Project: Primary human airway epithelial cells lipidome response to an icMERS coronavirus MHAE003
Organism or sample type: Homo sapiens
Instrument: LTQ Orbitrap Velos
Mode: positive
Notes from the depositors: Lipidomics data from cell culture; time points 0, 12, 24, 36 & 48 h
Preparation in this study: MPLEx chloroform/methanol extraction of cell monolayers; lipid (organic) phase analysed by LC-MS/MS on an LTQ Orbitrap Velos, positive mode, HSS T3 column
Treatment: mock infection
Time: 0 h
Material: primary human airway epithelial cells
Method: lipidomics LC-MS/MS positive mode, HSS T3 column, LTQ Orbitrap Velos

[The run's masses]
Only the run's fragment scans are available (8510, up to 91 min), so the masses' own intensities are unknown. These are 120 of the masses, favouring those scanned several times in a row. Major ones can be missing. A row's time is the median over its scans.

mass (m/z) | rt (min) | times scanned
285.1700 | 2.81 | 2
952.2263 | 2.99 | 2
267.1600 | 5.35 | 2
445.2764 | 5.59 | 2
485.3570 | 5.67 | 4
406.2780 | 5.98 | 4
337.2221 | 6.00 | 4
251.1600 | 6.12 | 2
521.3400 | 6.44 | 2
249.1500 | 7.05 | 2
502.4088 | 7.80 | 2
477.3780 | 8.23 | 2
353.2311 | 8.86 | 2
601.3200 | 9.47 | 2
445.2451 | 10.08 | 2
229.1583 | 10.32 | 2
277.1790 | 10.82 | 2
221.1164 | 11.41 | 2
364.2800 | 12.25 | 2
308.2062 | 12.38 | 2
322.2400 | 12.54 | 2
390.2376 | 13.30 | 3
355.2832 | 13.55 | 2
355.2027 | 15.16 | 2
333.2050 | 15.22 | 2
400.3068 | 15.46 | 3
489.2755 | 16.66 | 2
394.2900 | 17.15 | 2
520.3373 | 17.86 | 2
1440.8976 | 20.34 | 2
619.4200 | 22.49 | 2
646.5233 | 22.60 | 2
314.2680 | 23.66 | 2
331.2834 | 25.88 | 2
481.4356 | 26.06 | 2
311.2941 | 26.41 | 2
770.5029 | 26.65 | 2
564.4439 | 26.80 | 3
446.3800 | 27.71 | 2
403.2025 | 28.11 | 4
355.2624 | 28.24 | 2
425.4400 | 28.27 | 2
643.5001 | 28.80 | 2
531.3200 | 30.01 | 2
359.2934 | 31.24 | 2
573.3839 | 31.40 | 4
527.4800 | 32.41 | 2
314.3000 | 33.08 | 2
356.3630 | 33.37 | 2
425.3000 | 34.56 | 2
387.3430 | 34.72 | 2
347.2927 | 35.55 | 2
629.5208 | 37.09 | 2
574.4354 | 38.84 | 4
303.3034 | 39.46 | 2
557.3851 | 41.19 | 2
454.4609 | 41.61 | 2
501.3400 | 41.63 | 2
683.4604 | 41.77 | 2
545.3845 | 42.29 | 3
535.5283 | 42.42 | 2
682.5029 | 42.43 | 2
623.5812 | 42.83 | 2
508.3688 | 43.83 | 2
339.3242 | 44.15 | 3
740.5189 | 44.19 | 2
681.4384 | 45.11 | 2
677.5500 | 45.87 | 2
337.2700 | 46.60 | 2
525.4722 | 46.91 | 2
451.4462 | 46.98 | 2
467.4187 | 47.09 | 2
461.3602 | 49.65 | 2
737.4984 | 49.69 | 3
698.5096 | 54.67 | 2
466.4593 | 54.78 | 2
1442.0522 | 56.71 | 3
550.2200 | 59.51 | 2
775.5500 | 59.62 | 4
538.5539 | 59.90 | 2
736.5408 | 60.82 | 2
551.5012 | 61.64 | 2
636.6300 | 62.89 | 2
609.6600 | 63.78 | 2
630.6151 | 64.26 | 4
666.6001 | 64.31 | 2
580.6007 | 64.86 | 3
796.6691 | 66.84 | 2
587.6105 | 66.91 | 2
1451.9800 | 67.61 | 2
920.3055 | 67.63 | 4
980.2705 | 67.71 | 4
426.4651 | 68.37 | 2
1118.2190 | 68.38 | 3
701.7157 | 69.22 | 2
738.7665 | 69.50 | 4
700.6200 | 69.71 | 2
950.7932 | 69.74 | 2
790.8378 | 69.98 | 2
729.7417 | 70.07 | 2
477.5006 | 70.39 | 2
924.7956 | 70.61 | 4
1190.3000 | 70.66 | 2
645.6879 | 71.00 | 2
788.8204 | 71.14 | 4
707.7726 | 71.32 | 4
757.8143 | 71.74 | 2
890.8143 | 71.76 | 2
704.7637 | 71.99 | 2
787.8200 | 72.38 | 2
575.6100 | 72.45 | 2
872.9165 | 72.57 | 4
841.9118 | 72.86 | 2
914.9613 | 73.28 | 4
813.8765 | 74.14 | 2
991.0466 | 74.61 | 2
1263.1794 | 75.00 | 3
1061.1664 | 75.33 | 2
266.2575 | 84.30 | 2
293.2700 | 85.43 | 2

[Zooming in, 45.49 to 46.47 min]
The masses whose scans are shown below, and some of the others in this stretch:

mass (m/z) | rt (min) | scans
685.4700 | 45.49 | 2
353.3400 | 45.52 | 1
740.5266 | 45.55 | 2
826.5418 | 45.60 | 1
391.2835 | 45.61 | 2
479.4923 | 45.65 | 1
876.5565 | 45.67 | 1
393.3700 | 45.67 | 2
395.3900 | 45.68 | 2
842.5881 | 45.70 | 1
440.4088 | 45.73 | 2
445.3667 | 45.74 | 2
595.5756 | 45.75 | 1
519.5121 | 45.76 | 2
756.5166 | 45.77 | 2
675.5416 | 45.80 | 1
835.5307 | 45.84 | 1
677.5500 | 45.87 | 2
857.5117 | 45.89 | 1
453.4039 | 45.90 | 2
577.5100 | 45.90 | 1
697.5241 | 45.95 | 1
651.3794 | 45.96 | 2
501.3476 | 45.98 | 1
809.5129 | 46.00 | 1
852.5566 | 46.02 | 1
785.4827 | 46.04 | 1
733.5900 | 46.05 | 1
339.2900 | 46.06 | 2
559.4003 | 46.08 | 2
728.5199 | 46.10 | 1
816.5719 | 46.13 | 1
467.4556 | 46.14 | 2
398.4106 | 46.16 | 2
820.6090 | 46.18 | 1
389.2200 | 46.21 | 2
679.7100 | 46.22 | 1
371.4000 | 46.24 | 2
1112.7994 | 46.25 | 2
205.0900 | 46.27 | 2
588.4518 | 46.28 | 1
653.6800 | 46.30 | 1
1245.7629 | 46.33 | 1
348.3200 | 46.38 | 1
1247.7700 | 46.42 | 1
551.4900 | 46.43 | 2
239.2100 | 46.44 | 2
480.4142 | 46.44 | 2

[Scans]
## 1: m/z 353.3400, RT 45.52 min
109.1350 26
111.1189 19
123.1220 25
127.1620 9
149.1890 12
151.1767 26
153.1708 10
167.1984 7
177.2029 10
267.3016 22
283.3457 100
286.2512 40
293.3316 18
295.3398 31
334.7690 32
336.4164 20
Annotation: Composition C23H45O2+; not identified further. A better scan would help confirm this. Much of the strong signal is not assigned to this ion.

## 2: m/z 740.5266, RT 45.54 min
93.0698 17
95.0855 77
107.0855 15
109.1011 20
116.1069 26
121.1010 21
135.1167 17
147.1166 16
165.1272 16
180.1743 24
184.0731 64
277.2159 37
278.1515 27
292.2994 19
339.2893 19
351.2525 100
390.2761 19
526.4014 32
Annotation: Fragments with one fitting formula: 147.1166 C11H15+, 135.1167 C10H15+, 121.1010 C9H13+, 109.1011 C8H13+, 107.0855 C8H11+, 95.0855 C7H11+, 93.0698 C7H9+.

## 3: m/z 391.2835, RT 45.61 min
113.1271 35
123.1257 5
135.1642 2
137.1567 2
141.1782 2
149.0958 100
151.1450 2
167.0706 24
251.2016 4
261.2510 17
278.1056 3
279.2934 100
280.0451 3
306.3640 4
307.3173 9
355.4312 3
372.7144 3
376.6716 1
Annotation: Best ion formula, uncertain: C24H39O4+. Much of the strong signal is not assigned to this ion.

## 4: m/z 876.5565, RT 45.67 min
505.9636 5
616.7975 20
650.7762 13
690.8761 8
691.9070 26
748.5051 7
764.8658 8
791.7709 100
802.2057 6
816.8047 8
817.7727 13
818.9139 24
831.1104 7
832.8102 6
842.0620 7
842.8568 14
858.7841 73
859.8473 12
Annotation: Best ion formula, uncertain: C45H83NO13P+. Much of the strong signal is not assigned to this ion.

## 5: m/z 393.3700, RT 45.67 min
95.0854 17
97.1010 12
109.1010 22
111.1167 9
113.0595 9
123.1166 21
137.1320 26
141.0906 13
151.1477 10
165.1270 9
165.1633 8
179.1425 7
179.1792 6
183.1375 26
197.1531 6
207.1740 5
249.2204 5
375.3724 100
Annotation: Best ion formula, uncertain: C26H49O2+. A better scan would help confirm this. Estimated probability 0.79.
Annotated peaks:
- 95.0854 C7H11+
- 97.1010 C7H13+
- 109.1010 C8H13+
- 111.1167 C8H15+
- 113.0595 C6H9O2+
- 123.1166 C9H15+
- 137.1320 C10H17+
- 141.0906 C8H13O2+
- 151.1477 C11H19+
- 165.1270 C11H17O+
- 165.1633 C12H21+
- 179.1425 C12H19O+
- 179.1792 C13H23+
- 183.1375 C11H19O2+
- 197.1531 C12H21O2+ (loss of C14H28)
- 207.1740 C14H23O+ (loss of C12H26O)
- 249.2204 C17H29O+ (loss of C9H20O)

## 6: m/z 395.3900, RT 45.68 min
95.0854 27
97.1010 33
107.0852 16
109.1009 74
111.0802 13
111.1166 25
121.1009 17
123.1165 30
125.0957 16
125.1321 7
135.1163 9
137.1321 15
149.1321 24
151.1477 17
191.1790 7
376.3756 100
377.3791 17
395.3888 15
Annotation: C26H51O2+; most likely C26H50O2 as [M+H]+. No structure assigned. Estimated probability 0.75.
Annotated peaks:
- 95.0854 C7H11+
- 97.1010 C7H13+
- 107.0852 C8H11+
- 109.1009 C8H13+
- 111.0802 C7H11O+
- 111.1166 C8H15+
- 121.1009 C9H13+
- 123.1165 C9H15+
- 125.0957 C8H13O+
- 125.1321 C9H17+
- 135.1163 C10H15+
- 137.1321 C10H17+
- 149.1321 C11H17+
- 151.1477 C11H19+
- 191.1790 C14H23+
- 395.3888 C26H51O2+ (precursor)

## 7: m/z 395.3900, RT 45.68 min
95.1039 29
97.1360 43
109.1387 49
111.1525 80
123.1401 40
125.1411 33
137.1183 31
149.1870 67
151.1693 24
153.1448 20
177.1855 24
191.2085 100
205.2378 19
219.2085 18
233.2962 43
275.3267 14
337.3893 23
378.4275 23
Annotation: Composition C26H51O2+; not identified further. A better scan would help confirm this. Much of the strong signal is not assigned to this ion.

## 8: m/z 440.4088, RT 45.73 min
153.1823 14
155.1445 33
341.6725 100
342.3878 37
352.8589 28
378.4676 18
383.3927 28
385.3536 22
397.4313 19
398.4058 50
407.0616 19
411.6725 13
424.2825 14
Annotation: Composition C27H54NO3+; not identified further. A better scan would help confirm this. Much of the strong signal is not assigned to this ion.

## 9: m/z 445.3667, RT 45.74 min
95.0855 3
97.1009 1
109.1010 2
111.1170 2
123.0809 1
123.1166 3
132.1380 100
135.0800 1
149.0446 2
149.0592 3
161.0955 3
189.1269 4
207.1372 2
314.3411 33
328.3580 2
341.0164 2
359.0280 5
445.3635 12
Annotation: Best ion formula, uncertain: C27H50NaO3+. Another ion of the same compound would help confirm this. Much of the strong signal is not assigned to this ion.

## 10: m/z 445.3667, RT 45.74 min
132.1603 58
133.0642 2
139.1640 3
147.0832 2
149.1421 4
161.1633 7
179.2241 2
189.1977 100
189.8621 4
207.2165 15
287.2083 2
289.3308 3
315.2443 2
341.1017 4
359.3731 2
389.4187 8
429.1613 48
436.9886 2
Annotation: Best ion formula, uncertain: C27H50NaO3+. Another ion of the same compound would help confirm this. Much of the strong signal is not assigned to this ion.

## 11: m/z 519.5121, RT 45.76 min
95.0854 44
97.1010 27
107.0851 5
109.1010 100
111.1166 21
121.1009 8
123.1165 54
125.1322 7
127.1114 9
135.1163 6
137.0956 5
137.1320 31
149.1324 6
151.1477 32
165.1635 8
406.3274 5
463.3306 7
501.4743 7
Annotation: Ranked ion formulas (unconfirmed): C35H67O2+, score 0.61. If C35H67O2+: peaks explained: 165.1635 C12H21+, 151.1477 C11H19+, 149.1324 C11H17+, 137.1320 C10H17+, 137.0956 C9H13O+, 135.1163 C10H15+, 127.1114 C8H15O+, 125.1322 C9H17+, 123.1165 C9H15+, 121.1009 C9H13+, 111.1166 C8H15+, 109.1010 C8H13+, 107.0851 C8H11+, 97.1010 C7H13+, 95.0854 C7H11+.

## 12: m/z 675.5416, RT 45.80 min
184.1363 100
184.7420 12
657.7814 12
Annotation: Best ion formula, uncertain: C37H76N2O6P+. A better scan would help confirm this. Estimated probability 0.88.

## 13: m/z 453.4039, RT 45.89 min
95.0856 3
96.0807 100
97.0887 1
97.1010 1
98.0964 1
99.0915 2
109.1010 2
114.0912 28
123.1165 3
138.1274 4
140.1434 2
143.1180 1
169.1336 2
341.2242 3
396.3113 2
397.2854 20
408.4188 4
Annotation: Ranked ion formulas (unconfirmed): C27H53N2O3+, score 0.68. The first would be C27H52N2O3 as [M+H]+. If C27H53N2O3+: fragments: 138.1274 C9H16N+, 114.0912 C6H12NO+, 96.0807 C6H10N+.

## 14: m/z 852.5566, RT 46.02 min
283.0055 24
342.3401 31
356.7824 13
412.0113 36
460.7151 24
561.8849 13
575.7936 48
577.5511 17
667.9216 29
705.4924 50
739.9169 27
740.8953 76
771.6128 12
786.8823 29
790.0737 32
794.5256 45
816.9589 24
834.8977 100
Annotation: Best ion formula, uncertain: C43H83NO13P+. Much of the strong signal is not assigned to this ion.

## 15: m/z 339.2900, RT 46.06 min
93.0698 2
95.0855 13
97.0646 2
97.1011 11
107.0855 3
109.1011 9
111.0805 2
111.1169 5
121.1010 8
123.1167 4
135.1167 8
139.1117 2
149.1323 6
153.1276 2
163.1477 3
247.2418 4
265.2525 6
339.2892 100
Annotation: C21H39O3+; most likely C21H40O4 as [M+H-H2O]+. No structure assigned. Estimated probability 0.84.
Annotated peaks:
- 93.0698 C7H9+
- 95.0855 C7H11+
- 97.0646 C6H9O+
- 97.1011 C7H13+
- 107.0855 C8H11+
- 109.1011 C8H13+
- 111.0805 C7H11O+
- 111.1169 C8H15+
- 121.1010 C9H13+
- 123.1167 C9H15+
- 135.1167 C10H15+
- 139.1117 C9H15O+
- 149.1323 C11H17+ (loss of C10H22O3)
- 153.1276 C10H17O+ (loss of C11H22O2)
- 163.1477 C12H19+ (loss of C9H20O3)
- 247.2418 C18H31+ (loss of C3H8O3)
- 265.2525 C18H33O+ (loss of C3H6O2)
- 339.2892 C21H39O3+ (precursor)

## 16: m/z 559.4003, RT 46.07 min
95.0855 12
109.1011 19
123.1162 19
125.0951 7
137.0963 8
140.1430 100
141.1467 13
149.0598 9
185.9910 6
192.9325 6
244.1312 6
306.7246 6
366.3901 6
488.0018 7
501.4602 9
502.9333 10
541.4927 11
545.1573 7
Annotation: Fragments with one fitting formula: 140.1430 C9H18N+, 137.0963 C9H13O+, 123.1162 C9H15+, 109.1011 C8H13+, 95.0855 C7H11+.

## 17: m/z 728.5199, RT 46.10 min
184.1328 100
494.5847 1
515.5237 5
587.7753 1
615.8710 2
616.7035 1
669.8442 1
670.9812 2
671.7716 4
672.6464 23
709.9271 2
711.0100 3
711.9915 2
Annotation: Tentatively the lipid PC 32:3 (C40H74NO8P, [M+H]+). Estimated probability 0.53.
Annotated peaks:
- 184.1328 C10H18NO2+

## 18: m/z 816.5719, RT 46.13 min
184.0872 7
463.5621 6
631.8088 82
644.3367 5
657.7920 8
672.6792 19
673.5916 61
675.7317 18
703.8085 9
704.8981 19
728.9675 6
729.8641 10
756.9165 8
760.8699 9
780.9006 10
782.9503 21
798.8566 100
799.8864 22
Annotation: Composition C44H83NO10P+; not identified further. A better scan would help confirm this. Much of the strong signal is not assigned to this ion.

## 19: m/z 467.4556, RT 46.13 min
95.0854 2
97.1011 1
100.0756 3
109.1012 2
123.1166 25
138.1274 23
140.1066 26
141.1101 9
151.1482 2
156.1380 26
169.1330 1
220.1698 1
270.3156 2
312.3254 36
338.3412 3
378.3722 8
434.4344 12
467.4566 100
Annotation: C29H59N2O2+; most likely C29H58N2O2 as [M+H]+. No structure assigned. Estimated probability 0.88.
Structure candidates for C29H58N2O2 [M+H]+, most likely first:
- CCCCCCCCCCCCCCCCCCCC(=O)NC1CC(C)(C)N(O)C(C)(C)C1 (in silico) 0.20
- something else 0.80
Annotated peaks:
- 95.0854 C7H11+
- 100.0756 C5H10NO+
- 109.1012 C8H13+
- 123.1166 C9H15+
- 138.1274 C9H16N+
- 140.1066 C8H14NO+
- 151.1482 C11H19+
- 156.1380 C9H18NO+
- 270.3156 C18H40N+ (loss of C11H19NO2)
- 312.3254 C20H42NO+ (loss of C9H17NO)
- 338.3412 C22H44NO+ (loss of C7H15NO)
- 378.3722 C25H48NO+ (loss of C4H11NO)
- 467.4566 C29H59N2O2+ (precursor)

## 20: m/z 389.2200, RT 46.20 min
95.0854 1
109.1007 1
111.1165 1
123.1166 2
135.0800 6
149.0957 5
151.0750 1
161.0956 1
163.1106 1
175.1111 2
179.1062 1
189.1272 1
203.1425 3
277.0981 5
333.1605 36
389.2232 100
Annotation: Ranked ion formulas (unconfirmed): C25H29N2O2+, score 0.56. The first would be C25H28N2O2 as [M+H]+. If C25H29N2O2+: assigned ions: 333.1605 C21H21N2O2+, 277.0981 C17H13N2O2+, 203.1425 C14H19O+, 175.1111 C12H15O+, 149.0957 C10H13O+, 135.0800 C9H11O+, 123.1166 C9H15+.

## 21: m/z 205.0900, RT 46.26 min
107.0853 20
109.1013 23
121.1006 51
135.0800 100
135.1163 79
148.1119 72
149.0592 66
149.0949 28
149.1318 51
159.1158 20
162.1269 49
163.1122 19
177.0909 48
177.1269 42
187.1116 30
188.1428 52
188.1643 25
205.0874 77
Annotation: Fragments with one fitting formula: 109.1013 C8H13+.

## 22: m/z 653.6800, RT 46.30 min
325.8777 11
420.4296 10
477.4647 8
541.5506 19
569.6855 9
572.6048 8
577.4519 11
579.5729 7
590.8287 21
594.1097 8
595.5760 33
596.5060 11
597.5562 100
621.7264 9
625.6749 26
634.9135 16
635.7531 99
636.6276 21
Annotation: Best ion formula, uncertain: C42H87N2O2+. The selected precursor is its M+2 isotope peak.

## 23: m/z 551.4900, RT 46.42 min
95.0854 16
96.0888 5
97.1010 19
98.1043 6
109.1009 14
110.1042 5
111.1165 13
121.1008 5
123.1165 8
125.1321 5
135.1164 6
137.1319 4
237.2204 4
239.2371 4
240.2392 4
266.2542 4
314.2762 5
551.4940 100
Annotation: Fragments with one fitting formula: 137.1319 C10H17+, 135.1164 C10H15+, 125.1321 C9H17+, 123.1165 C9H15+, 121.1008 C9H13+, 111.1165 C8H15+, 109.1009 C8H13+, 97.1010 C7H13+, 95.0854 C7H11+.

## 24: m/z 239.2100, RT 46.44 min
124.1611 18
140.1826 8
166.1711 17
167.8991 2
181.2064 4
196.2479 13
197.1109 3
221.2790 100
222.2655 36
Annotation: Composition C14H27N2O+; not identified further. A better scan would help confirm this. Much of the strong signal is not assigned to this ion.

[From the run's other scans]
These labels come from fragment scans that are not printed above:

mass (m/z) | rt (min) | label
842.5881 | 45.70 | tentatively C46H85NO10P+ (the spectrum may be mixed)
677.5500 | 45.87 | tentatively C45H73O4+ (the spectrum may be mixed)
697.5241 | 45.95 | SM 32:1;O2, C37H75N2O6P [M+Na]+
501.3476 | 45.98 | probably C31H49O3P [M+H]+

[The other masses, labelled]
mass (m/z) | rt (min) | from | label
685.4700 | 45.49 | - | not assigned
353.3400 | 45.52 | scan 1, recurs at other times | probably C23H45O2+ (the spectrum may be mixed) (perhaps background, or a peak's tail)
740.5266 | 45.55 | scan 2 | not assigned
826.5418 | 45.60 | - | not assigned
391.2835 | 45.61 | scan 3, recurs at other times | tentatively C24H39O4+ (the spectrum may be mixed) (perhaps background, or a peak's tail)
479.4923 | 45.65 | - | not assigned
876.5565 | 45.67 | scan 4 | tentatively C45H83NO13P+ (the spectrum may be mixed)
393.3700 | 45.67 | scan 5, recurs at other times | tentatively C26H49O2+ (perhaps background, or a peak's tail)
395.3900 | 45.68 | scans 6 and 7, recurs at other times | probably C26H50O2 [M+H]+ (perhaps background, or a peak's tail)
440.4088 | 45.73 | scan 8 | probably C27H54NO3+ (the spectrum may be mixed)
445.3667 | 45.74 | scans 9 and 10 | tentatively C27H50NaO3+ (the spectrum may be mixed)
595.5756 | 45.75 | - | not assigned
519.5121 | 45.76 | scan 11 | not assigned
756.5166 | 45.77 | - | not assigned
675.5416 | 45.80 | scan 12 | tentatively C37H76N2O6P+
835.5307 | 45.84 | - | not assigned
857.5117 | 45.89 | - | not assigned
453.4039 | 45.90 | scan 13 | not assigned
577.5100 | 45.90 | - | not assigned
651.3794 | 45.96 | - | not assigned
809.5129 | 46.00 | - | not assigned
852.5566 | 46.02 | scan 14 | tentatively C43H83NO13P+ (the spectrum may be mixed)
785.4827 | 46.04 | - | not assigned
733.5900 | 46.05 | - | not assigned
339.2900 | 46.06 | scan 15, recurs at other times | probably C21H40O4 [M+H-H2O]+ (perhaps background, or a peak's tail)
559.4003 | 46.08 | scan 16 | not assigned
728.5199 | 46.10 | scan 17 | tentatively PC 32:3, C40H74NO8P [M+H]+
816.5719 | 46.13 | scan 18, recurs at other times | probably C44H83NO10P+ (the spectrum may be mixed) (perhaps background, or a peak's tail)
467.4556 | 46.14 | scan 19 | probably C29H58N2O2 [M+H]+
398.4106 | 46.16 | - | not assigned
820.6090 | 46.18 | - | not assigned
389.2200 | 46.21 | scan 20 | not assigned
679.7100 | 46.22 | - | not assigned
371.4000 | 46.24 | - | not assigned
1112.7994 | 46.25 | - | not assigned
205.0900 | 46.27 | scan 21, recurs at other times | not assigned (perhaps background, or a peak's tail)
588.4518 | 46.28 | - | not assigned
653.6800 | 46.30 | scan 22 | perhaps an isotope peak of C42H87N2O2+
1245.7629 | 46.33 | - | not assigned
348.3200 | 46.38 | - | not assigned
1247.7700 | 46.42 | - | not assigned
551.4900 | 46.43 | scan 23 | not assigned
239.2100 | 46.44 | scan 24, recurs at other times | probably C14H27N2O+ (the spectrum may be mixed) (perhaps background, or a peak's tail)
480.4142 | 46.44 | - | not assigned